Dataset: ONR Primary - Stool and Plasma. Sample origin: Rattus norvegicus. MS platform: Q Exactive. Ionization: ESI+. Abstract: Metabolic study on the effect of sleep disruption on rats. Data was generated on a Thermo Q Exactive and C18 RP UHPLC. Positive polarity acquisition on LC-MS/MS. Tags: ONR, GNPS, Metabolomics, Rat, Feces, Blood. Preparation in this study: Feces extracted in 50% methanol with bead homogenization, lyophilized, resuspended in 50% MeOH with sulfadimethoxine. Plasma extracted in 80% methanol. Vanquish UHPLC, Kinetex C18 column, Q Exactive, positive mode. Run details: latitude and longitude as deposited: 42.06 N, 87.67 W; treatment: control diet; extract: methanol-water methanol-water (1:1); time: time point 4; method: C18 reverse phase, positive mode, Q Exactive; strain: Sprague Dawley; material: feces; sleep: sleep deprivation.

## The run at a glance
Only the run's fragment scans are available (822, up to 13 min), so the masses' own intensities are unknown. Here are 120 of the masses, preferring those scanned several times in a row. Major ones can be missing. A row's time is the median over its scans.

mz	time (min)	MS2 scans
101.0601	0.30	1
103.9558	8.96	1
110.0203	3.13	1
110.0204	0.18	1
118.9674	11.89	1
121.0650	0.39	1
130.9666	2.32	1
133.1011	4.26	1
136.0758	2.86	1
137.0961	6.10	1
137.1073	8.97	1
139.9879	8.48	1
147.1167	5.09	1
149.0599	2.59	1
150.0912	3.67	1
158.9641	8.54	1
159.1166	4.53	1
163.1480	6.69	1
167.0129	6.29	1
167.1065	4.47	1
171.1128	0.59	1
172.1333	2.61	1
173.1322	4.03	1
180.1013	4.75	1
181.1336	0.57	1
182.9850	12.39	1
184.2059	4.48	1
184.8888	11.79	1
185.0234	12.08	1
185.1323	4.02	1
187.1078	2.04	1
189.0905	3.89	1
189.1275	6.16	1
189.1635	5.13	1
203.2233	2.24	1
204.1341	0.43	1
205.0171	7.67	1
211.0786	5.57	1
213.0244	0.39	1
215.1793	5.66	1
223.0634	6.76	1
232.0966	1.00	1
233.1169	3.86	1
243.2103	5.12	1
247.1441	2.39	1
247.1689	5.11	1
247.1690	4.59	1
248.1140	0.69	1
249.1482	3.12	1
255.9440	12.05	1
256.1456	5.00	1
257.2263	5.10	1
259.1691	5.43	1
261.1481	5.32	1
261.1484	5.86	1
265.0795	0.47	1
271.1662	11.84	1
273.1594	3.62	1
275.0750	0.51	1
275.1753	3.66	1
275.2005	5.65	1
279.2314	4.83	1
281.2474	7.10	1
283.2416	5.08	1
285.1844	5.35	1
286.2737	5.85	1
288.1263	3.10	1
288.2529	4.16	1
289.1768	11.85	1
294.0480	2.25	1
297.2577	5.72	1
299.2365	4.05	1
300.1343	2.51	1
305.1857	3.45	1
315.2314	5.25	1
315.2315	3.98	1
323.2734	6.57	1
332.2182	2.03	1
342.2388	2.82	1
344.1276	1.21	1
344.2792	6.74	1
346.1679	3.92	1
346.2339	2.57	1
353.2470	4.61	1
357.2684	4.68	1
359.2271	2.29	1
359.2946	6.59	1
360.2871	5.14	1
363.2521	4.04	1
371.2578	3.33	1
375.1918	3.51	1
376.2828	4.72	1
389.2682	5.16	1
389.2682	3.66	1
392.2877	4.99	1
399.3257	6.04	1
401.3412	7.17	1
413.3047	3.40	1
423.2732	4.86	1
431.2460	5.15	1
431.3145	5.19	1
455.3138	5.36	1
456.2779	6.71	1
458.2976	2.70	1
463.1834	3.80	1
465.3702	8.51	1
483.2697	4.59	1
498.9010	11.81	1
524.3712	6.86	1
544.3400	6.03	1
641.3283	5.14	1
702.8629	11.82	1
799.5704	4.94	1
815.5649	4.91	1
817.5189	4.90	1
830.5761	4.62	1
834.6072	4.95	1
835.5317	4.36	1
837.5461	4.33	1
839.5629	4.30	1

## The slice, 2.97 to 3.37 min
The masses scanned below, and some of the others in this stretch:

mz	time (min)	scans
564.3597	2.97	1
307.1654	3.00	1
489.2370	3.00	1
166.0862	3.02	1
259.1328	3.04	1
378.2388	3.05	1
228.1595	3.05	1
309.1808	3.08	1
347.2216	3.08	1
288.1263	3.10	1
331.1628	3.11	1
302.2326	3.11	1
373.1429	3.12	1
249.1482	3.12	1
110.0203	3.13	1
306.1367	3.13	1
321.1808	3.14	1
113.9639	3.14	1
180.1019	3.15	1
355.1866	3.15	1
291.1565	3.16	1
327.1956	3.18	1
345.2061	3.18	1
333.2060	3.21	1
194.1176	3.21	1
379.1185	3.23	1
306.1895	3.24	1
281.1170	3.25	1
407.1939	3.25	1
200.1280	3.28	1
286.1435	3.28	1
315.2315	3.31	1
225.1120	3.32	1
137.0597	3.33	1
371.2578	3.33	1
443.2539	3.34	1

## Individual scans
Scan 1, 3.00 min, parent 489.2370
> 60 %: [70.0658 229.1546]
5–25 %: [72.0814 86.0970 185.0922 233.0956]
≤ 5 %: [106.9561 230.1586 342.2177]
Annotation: C21H37N4O7S+; most likely C21H36N4O7S as [M+H]+. No structure assigned. Estimated probability 0.98.
Annotated peaks: 229.1546 C11H21N2O3+ | 185.0922 C8H13N2O3+ | 86.0970 C5H12N+ | 72.0814 C4H10N+ | 70.0658 C4H8N+

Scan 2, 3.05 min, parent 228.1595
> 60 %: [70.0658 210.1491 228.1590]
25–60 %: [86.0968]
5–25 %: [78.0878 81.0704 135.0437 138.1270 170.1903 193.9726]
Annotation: Ion formula probably C12H22NO3+. Estimated probability 0.76.
Annotated peaks: 228.1590 precursor | 210.1491 C12H20NO2+ | 138.1270 C9H16N+ | 86.0968 C5H12N+ | 81.0704 C6H9+ | 70.0658 C4H8N+

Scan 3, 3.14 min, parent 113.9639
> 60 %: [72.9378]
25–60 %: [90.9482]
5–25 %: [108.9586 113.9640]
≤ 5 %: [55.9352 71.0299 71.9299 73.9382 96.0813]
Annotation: Reads as iron adduct ion (FeC2H4NO+). Estimated probability 0.97.

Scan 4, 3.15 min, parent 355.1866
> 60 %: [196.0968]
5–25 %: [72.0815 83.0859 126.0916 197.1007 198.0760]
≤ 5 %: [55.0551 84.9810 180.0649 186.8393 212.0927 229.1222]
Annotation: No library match. Tentative formulas, best first: C17H27N2O6+, score 0.25. Fragments with one fitting formula: 126.0916 C7H12NO+, 83.0859 C6H11+, 72.0815 C4H10N+.

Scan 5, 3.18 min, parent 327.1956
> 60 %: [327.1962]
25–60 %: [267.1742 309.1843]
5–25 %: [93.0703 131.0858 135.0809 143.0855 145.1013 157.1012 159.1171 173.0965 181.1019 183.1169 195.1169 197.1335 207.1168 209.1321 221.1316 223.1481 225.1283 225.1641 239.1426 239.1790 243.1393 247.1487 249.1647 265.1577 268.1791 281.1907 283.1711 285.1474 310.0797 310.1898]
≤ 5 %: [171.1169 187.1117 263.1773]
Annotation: Ion formula C21H27O3+; adduct and structure open. Estimated probability 1.00.
Annotated peaks: 327.1962 precursor | 309.1843 C21H25O2+ | 281.1907 C20H25O+ | 267.1742 C19H23O+ | 249.1647 C19H21+ | 247.1487 C19H19+ | 243.1393 C16H19O2+ | 239.1790 C18H23+ | 239.1426 C17H19O+ | 225.1641 C17H21+ | 225.1283 C16H17O+ | 223.1481 C17H19+ | 209.1321 C16H17+ | 207.1168 C16H15+ | 197.1335 C15H17+ | 195.1169 C15H15+ | 187.1117 C13H15O+ | 183.1169 C14H15+ | 181.1019 C14H13+ | 173.0965 C12H13O+ | 171.1169 C13H15+ | 159.1171 C12H15+ | 157.1012 C12H13+ | 145.1013 C11H13+ | 143.0855 C11H11+ | 135.0809 C9H11O+ | 131.0858 C10H11+ | 93.0703 C7H9+

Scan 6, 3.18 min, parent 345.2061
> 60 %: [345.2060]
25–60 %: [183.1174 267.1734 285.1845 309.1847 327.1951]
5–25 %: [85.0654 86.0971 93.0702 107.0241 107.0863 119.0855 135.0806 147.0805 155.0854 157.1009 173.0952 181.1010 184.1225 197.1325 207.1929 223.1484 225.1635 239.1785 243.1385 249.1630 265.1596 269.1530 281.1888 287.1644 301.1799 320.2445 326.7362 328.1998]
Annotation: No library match. Formula: undetermined. Neutral losses: 2 H2O to 309.1847. Fragments with one fitting formula: 157.1009 C12H13+, 155.0854 C12H11+, 135.0806 C9H11O+, 119.0855 C9H11+, 107.0863 C8H11+, 93.0702 C7H9+, 86.0971 C5H12N+, 85.0654 C5H9O+.

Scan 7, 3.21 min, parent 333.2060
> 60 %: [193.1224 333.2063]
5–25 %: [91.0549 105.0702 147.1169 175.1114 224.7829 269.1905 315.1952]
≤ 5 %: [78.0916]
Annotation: Tentatively Marrubiin, CC1CC2OC(=O)C3(C)CCCC(C)(C23)C1(O)CCc1ccoc1 or a related isomer (C20H28O4, [M+H]+). Estimated probability 0.54.
Possible structures for C20H28O4 [M+H]+ (probability): Marrubiin, CC1CC2OC(=O)C3(C)CCCC(C)(C23)C1(O)CCc1ccoc1, p=49% | CC1CCC2C3(C)CCCC2(OC3=O)C1(C)CCC1=CC(=O)OC1, p=23% | CC(=CC1CC(C)=CC(=O)O1)CCCC(C)C1=CC(=O)C(C)(C)O1, p=4% | other, p=24%
Annotated peaks: 333.2063 precursor | 315.1952 C20H27O3+ | 269.1905 C19H25O+ | 193.1224 C12H17O2+ | 175.1114 C12H15O+ | 147.1169 C11H15+ | 105.0702 C8H9+ | 91.0549 C7H7+

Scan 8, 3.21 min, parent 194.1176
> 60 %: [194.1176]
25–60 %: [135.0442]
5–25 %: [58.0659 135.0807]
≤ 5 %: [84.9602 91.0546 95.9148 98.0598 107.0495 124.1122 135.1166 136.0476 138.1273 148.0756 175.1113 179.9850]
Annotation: Tentatively (4-carboxyphenyl)methyl-trimethylazanium, C[N+](C)(C)Cc1ccc(C(=O)O)cc1 (C11H16NO2, [M]+). Estimated probability 0.55.
Possible structures for C11H16NO2 [M]+ (probability): (4-carboxyphenyl)methyl-trimethylazanium, C[N+](C)(C)Cc1ccc(C(=O)O)cc1, p=55% | (3-carboxyphenyl)methyl-trimethylazanium, C[N+](C)(C)Cc1cccc(C(=O)O)c1, p=6% | other, p=39%
Annotated peaks: 194.1176 precursor | 148.0756 C9H10NO+ | 138.1273 C9H16N+ | 135.0807 C9H11O+ | 135.0442 C8H7O2+ | 107.0495 C7H7O+ | 91.0546 C7H7+ | 58.0659 C3H8N+

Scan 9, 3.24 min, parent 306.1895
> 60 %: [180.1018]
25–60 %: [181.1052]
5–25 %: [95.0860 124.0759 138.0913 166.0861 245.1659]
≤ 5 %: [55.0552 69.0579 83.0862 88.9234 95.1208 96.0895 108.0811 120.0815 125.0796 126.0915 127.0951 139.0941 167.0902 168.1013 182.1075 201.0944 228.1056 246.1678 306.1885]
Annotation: Ion formula probably C17H25N2O3+. What was isolated is the M+1 isotope of that ion. Estimated probability 0.77.

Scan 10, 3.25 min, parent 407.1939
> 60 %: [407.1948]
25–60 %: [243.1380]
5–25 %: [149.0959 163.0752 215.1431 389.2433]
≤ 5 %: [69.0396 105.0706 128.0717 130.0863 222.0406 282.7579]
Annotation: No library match. Formula: undetermined. Fragments with one fitting formula: 130.0863 C6H12NO2+, 105.0706 C8H9+.

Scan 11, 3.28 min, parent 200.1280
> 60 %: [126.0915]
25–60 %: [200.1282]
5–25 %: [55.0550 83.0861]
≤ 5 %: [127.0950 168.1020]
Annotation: C10H18NO3+; most likely C10H17NO3 as [M+H]+. No structure assigned. Estimated probability 0.96.
Annotated peaks: 200.1282 precursor | 126.0915 C7H12NO+ | 83.0861 C6H11+ | 55.0550 C4H7+

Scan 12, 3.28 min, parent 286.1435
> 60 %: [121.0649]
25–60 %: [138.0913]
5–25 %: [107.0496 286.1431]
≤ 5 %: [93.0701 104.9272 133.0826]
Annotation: [M+H]+ of C17H19NO3, probably 3-(4-hydroxyphenyl)-N-[2-(4-hydroxyphenyl)ethyl]propanamide, O=C(CCc1ccc(O)cc1)NCCc1ccc(O)cc1. Estimated probability 0.72.
Possible structures for C17H19NO3 [M+H]+ (probability): 3-(4-hydroxyphenyl)-N-[2-(4-hydroxyphenyl)ethyl]propanamide, O=C(CCc1ccc(O)cc1)NCCc1ccc(O)cc1, p=72% | other, p=28%
Annotated peaks: 286.1431 precursor | 138.0913 C8H12NO+ | 121.0649 C8H9O+ | 107.0496 C7H7O+ hydroxybenzyl

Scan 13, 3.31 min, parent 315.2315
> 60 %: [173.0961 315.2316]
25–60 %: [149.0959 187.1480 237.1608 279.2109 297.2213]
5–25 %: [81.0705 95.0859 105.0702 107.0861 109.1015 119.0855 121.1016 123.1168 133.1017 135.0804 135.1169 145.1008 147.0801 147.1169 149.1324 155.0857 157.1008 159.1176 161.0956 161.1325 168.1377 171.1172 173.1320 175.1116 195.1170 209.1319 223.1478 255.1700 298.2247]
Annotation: Ion formula C21H31O2+; adduct and structure open. Estimated probability 1.00.
Annotated peaks: 315.2316 precursor | 297.2213 C21H29O+ | 279.2109 C21H27+ | 187.1480 C14H19+ | 175.1116 C12H15O+ | 173.1320 C13H17+ | 173.0961 C12H13O+ | 171.1172 C13H15+ | 161.1325 C12H17+ | 161.0956 C11H13O+ | 159.1176 C12H15+ | 157.1008 C12H13+ | 155.0857 C12H11+ | 149.1324 C11H17+ | 149.0959 C10H13O+ | 147.1169 C11H15+ | 147.0801 C10H11O+ | 145.1008 C11H13+ | 135.1169 C10H15+ | 135.0804 C9H11O+ | 133.1017 C10H13+ | 123.1168 C9H15+ | 121.1016 C9H13+ | 119.0855 C9H11+ | 109.1015 C8H13+ | 107.0861 C8H11+ | 105.0702 C8H9+ | 95.0859 C7H11+ | 81.0705 C6H9+

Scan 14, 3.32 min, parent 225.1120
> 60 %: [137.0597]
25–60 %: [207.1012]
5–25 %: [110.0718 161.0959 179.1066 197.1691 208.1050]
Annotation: C12H17O4+; most likely C12H16O4 as [M+H]+. No structure assigned. Estimated probability 0.98.
Annotated peaks: 207.1012 C12H15O3+ | 179.1066 C11H15O2+ | 161.0959 C11H13O+ | 137.0597 C8H9O2+

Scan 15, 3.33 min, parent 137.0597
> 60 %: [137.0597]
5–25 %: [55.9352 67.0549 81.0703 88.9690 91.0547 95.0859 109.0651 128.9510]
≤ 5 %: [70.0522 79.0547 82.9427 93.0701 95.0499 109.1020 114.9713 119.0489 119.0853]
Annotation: Ion formula C8H9O2+; adduct and structure open.

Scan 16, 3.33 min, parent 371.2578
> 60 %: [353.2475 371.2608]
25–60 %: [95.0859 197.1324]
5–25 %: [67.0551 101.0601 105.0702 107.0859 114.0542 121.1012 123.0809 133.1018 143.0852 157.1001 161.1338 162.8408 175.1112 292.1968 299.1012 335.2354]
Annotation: Ion formula C24H35O3+; adduct and structure open. Estimated probability 1.00.
Annotated peaks: 371.2608 precursor | 353.2475 C24H33O2+ | 197.1324 C15H17+ | 175.1112 C12H15O+ | 143.0852 C11H11+ | 133.1018 C10H13+ | 123.0809 C8H11O+ | 121.1012 C9H13+ | 107.0859 C8H11+ | 105.0702 C8H9+ | 101.0601 C5H9O2+ | 95.0859 C7H11+ | 67.0551 C5H7+

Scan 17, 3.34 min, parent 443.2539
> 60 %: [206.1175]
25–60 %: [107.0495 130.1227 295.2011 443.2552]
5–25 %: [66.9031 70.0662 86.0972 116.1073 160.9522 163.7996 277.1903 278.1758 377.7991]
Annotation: C25H35N2O5+; most likely C25H34N2O5 as [M+H]+. No structure assigned. Estimated probability 0.80.
Possible structures for C25H34N2O5 [M+H]+ (probability): O=C(CCc1ccc(O)cc1)NCCCN(CCCCO)C(=O)CCc1ccc(O)cc1 (in silico), p=18% | other, p=82%
Annotated peaks: 443.2552 precursor | 295.2011 C16H27N2O3+ | 278.1758 C16H24NO3+ | 206.1175 C12H16NO2+ | 130.1227 C7H16NO+ | 116.1073 C6H14NO+ | 107.0495 C7H7O+ | 86.0972 C5H12N+ | 70.0662 C4H8N+

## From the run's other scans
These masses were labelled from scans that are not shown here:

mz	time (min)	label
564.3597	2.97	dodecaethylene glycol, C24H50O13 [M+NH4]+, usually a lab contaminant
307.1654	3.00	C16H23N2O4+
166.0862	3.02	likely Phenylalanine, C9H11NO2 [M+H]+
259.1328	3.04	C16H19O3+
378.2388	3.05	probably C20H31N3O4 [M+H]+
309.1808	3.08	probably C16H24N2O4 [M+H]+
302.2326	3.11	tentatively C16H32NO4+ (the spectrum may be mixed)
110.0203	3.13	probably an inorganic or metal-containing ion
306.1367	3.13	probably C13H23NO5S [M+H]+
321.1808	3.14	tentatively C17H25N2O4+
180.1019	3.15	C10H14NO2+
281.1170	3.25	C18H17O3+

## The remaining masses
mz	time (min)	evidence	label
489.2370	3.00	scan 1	probably C21H36N4O7S [M+H]+
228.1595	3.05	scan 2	tentatively C12H22NO3+
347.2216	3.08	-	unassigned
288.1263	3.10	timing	probably [M+H-H2O]+ of the molecule that gives 306.1367 (C13H23NO5S)
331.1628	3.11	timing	probably [M+Na]+ of the molecule that gives 309.1808 (C16H24N2O4)
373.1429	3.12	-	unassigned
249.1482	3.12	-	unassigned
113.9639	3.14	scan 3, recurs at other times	probably an iron adduct ion (perhaps background, or a peak's tail)
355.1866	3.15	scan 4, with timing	probably [M+Na]+ of the molecule that gives 333.2060 (tentatively Marrubiin or an isomer)
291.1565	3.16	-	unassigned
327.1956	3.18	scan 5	C21H27O3+
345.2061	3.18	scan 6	unassigned
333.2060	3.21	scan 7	tentatively Marrubiin or an isomer, C20H28O4 [M+H]+
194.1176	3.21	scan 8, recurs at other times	tentatively (4-carboxyphenyl)methyl-trimethylazanium, C11H16NO2 [M]+, usually a lab contaminant (perhaps background, or a peak's tail)
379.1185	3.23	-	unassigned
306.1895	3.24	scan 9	perhaps an isotope peak of C17H25N2O3+
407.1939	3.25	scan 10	unassigned
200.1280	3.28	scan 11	probably C10H17NO3 [M+H]+
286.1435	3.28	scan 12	likely 3-(4-hydroxyphenyl)-N-[2-(4-hydroxyphenyl)ethyl]propanamide, C17H19NO3 [M+H]+
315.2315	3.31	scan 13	C21H31O2+
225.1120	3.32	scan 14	probably C12H16O4 [M+H]+
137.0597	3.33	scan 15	probably C8H9O2+
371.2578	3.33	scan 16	C24H35O3+
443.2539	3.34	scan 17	probably C25H34N2O5 [M+H]+

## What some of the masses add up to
- At 3.08 min, 2 masses probably come from one molecule, C16H24N2O4: 309.1808 [M+H]+ and 331.1628 [M+Na]+.
- At 3.13 min, 2 masses probably come from one molecule, C13H23NO5S: 306.1367 [M+H]+ and 288.1263 [M+H-H2O]+.
- At 3.21 min, 2 masses probably come from one molecule, tentatively Marrubiin or an isomer (C20H28O4): 333.2060 [M+H]+ and 355.1866 [M+Na]+.